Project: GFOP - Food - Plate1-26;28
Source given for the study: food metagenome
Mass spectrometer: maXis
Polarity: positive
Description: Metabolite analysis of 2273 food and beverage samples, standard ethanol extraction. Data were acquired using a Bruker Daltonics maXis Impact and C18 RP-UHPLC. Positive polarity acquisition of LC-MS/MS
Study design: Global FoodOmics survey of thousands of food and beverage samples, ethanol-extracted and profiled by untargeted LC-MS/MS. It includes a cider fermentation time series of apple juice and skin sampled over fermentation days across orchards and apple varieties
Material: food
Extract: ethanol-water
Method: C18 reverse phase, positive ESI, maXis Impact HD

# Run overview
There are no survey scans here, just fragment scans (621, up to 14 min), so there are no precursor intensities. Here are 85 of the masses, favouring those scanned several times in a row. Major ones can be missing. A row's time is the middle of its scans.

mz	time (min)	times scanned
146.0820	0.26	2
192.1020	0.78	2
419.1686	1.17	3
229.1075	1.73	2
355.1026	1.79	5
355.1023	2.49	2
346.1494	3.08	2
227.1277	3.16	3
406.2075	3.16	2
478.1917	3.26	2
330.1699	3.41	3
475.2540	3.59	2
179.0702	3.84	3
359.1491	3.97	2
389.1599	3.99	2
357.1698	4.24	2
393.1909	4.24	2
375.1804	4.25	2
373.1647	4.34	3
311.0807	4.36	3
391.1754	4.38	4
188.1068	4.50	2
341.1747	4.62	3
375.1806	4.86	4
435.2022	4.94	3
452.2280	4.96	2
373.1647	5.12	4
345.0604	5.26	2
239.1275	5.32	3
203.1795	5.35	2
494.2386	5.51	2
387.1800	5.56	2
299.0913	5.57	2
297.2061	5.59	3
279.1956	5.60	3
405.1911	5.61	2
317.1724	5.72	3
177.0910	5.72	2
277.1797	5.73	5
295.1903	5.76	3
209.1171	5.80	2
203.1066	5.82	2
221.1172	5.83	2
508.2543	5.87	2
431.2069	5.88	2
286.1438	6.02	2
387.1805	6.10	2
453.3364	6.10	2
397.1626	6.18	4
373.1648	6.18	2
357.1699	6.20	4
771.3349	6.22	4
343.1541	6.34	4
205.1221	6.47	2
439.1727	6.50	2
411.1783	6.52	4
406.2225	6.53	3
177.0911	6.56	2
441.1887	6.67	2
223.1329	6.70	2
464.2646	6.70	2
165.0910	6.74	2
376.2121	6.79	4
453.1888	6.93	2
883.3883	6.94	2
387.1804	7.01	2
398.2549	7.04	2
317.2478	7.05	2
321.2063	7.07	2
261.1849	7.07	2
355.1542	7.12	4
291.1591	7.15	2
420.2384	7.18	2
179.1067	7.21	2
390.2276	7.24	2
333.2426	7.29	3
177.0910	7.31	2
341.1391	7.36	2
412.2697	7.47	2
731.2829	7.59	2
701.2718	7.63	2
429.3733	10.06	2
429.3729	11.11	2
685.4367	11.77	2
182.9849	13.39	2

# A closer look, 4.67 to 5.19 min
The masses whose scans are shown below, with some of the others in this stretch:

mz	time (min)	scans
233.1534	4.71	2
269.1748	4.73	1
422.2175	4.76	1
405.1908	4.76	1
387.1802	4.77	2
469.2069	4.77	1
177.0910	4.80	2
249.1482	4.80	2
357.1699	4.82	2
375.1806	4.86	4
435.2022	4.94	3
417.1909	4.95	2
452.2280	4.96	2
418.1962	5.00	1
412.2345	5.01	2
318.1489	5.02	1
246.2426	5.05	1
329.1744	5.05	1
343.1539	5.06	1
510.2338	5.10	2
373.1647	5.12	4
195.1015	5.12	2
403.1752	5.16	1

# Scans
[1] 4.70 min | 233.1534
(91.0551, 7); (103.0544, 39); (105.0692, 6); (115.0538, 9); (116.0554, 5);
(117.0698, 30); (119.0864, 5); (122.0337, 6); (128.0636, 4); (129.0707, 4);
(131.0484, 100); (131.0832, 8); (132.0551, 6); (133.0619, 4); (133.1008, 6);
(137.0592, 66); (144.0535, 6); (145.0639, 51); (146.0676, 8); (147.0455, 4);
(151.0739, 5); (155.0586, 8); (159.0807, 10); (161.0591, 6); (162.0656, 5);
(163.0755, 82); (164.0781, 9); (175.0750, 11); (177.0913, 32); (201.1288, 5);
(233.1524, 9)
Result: Composition C15H21O2+; not identified further.

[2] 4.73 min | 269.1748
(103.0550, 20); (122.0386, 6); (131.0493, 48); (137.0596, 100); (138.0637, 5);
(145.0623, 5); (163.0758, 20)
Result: Tentatively [4]-Gingerdiol, CCCC(O)CC(O)CCc1ccc(O)c(OC)c1 (C15H24O4, [M+H]+). Likely class: Phenols.
Candidates for C15H24O4 [M+H]+, with the chance of each: [4]-Gingerdiol, CCCC(O)CC(O)CCc1ccc(O)c(OC)c1: 57% | 4-(3-hydroxy-5-methoxyheptyl)-2-methoxyphenol, CCC(CC(O)CCc1ccc(O)c(OC)c1)OC: 3% | something else: 40%

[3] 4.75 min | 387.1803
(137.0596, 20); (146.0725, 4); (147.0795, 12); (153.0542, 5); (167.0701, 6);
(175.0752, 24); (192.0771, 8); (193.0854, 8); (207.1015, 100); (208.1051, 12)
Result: Composition C22H27O6+; not identified further.

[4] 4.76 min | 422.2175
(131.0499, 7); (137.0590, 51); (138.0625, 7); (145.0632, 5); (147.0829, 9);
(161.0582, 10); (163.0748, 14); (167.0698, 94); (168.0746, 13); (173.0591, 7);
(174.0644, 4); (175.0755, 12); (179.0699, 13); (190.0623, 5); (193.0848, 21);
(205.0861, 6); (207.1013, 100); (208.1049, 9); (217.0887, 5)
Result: Likely formula C22H28O7 ([M+NH4]+, ion C22H32NO7+). Likely class: Diarylheptanoids.

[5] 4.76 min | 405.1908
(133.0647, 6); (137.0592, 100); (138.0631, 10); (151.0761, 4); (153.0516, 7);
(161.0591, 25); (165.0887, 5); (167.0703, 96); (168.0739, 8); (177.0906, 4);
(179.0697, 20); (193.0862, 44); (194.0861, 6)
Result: Elutes with scan 4, and together they fit one molecule, C22H28O7, as [M+NH4]+ there and [M+H]+ here. That would make the ion C22H29O7+.
Candidates for C22H28O7 [M+H]+, with the chance of each: COc1cc(CCC(=O)CC(O)CCc2cc(OC)c(O)c(OC)c2)ccc1O: 47% | something else: 53%

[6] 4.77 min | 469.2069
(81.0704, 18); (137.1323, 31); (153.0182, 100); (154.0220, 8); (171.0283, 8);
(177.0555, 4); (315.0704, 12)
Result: Likely formula C23H32O10 ([M+H]+, ion C23H33O10+).
Candidates for C23H32O10 [M+H]+, with the chance of each: CC1=CCC(C(C)(C)OC2OC(COC(=O)c3cc(O)c(O)c(O)c3)C(O)C(O)C2O)CC1: 35% | CC1(C)C2CCC1(C)C(OC1OC(COC(=O)c3cc(O)c(O)c(O)c3)C(O)C(O)C1O)C2 (in silico): 10% | something else: 55%

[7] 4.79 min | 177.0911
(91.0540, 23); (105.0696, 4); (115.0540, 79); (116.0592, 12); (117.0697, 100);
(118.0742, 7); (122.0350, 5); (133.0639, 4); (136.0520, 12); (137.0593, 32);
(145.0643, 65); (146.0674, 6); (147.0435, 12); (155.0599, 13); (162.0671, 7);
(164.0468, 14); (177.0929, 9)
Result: Composition C11H13O2+; not identified further.

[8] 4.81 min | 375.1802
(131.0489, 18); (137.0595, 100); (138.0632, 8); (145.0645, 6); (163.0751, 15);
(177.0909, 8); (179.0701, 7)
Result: [M+H]+, C21H26O6, COc1cc(CCC(=O)CC(O)CCc2ccc(O)c(OC)c2)ccc1O, Hexahydrocurcumin [level 2]. Belongs to Phenylpropanoids and polyketides > Diarylheptanoids.

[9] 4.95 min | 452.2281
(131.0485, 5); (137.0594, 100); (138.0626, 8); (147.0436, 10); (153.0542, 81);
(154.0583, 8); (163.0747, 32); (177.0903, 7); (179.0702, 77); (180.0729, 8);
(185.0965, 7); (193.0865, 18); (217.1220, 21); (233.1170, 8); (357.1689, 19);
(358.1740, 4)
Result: Likely formula C23H30O8 ([M+NH4]+, ion C23H34NO8+). Likely class: Diarylheptanoids.

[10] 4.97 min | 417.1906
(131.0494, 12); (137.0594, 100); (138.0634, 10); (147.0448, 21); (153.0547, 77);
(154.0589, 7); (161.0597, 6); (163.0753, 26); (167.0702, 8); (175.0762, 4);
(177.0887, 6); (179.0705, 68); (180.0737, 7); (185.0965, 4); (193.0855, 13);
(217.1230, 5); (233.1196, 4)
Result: Elutes with scan 9, and the two masses fit one molecule, C23H30O8, as [M+NH4]+ there and [M+H-H2O]+ here. The ion is then C23H29O7+.

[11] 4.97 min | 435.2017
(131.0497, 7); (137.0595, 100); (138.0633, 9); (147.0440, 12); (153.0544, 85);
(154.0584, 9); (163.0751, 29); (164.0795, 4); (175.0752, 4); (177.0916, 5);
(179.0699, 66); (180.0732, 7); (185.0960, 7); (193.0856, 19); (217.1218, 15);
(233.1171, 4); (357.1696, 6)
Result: Elutes with scan 9, and together they fit one molecule, C23H30O8, as [M+NH4]+ there and [M+H]+ here. That would make the ion C23H31O8+.

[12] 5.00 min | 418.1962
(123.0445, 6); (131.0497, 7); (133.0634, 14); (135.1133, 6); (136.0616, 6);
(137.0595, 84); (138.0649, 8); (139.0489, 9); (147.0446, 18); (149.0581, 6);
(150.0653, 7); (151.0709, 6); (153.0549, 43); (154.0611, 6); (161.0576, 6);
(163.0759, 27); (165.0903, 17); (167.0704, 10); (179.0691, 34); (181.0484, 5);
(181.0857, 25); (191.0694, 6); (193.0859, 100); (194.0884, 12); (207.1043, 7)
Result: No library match. No confident formula. Small ions: 167.0704 C9H11O3+, 153.0549 C8H9O3+, 136.0616 C5H6N5+, 135.1133 C5H15N2O2+, 123.0445 C7H7O2+.

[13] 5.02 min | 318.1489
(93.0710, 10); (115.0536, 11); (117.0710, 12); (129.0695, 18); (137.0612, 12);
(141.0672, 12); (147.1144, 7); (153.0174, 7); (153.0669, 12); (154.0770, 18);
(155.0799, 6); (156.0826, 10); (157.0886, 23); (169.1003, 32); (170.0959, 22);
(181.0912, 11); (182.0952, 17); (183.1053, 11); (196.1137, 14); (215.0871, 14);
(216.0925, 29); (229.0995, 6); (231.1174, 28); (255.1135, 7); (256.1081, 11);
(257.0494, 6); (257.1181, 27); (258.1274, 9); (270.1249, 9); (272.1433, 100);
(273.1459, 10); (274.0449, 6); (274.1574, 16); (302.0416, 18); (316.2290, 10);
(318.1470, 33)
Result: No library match. No confident formula. Mass differences fit CH2O2 to 272.1433. Small ions: 170.0959 C12H12N+, 129.0695 C10H9+, 115.0536 C9H7+.

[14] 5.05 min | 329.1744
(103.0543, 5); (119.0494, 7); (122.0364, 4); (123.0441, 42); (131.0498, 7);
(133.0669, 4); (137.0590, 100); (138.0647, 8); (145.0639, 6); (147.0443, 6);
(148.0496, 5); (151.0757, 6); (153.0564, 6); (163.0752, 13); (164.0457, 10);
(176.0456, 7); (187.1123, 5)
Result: Composition C20H25O4+; not identified further.

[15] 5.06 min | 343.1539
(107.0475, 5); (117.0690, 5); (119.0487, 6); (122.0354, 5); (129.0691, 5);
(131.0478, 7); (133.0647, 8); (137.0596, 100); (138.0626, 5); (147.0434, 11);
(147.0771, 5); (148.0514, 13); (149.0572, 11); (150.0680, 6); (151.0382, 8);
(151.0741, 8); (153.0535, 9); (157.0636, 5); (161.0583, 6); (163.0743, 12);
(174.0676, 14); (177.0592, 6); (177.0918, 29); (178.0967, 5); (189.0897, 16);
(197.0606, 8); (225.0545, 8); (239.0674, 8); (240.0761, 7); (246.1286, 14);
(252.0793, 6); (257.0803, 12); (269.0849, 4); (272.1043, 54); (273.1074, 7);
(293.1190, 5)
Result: Likely formula C20H22O5 ([M+H]+, ion C20H23O5+).

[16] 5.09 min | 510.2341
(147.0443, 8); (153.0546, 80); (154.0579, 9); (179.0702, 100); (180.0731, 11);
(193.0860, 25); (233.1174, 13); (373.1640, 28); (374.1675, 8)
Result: Likely formula C25H32O10 ([M+NH4]+, ion C25H36NO10+). Likely class: Diarylheptanoids.
Candidates for C25H32O10 [M+NH4]+, with the chance of each: COc1cc(CCC(CC(CCc2cc(O)c(O)c(OC)c2)OC(C)=O)OC(C)=O)cc(O)c1O (in silico): 7% | COc1cc(CCC(CC(CCc2ccc(O)c(OC)c2O)OC(C)=O)OC(C)=O)cc(O)c1O: 6% | something else: 87%

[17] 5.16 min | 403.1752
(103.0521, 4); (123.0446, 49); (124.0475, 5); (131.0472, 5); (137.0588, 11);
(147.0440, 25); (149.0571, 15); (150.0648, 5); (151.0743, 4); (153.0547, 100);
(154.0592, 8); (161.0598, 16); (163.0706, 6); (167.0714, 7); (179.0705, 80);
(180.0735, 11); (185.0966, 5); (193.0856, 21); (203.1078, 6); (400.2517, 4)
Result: Likely formula C22H26O7 ([M+H]+, ion C22H27O7+). Likely class: Diarylheptanoids.
Candidates for C22H28O8 [M+H-H2O]+, with the chance of each: COc1cc(CCC(CC(O)CCc2ccc(O)c(O)c2)OC(C)=O)cc(O)c1O: 13% | COc1cc(CCC(O)CC(CCc2ccc(O)c(O)c2)OC(C)=O)cc(O)c1O: 8% | something else: 79%

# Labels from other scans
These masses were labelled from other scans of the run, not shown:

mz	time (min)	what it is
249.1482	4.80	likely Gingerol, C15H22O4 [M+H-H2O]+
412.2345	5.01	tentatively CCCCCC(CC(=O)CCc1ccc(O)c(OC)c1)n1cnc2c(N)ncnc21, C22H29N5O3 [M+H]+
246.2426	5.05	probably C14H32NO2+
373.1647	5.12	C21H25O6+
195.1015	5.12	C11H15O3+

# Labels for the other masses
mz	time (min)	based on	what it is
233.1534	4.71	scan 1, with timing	probably [M+H-2H2O]+ of the molecule that gives 269.1748 (tentatively [4]-Gingerdiol)
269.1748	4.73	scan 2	tentatively [4]-Gingerdiol, C15H24O4 [M+H]+
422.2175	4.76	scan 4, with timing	probably [M+NH4]+ of the molecule that gives 405.1908 (C22H28O7)
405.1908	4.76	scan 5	probably C22H28O7 [M+H]+
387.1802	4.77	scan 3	C22H27O6+
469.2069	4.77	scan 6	probably C23H32O10 [M+H]+
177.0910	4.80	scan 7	C11H13O2+
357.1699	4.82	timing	probably [M+H-H2O]+ of the molecule that gives 375.1806 (putatively Hexahydrocurcumin)
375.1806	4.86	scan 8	putatively Hexahydrocurcumin, C21H26O6 [M+H]+
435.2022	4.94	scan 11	probably C23H30O8 [M+H]+
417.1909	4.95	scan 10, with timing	probably [M+H-H2O]+ of the molecule that gives 435.2022 (C23H30O8)
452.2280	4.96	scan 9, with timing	probably [M+NH4]+ of the molecule that gives 435.2022 (C23H30O8)
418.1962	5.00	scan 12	unassigned
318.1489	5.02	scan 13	unassigned
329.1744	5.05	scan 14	C20H25O4+
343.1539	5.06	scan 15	probably C20H22O5 [M+H]+
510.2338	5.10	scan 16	probably C25H32O10 [M+NH4]+
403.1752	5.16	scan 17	probably C22H26O7 [M+H]+

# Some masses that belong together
- At 4.73 min, 2 masses probably come from one molecule, tentatively [4]-Gingerdiol (C15H24O4): 269.1748 [M+H]+ and 233.1534 [M+H-2H2O]+.
- At 4.76 min, 2 masses probably come from one molecule, C22H28O7: 405.1908 [M+H]+ and 422.2175 [M+NH4]+.
- At 4.86 min, 2 masses probably come from one molecule, putatively Hexahydrocurcumin (C21H26O6): 375.1806 [M+H]+ and 357.1699 [M+H-H2O]+.
- At 4.94 min, 3 masses probably come from one molecule, C23H30O8: 435.2022 [M+H]+, 452.2280 [M+NH4]+ and 417.1909 [M+H-H2O]+.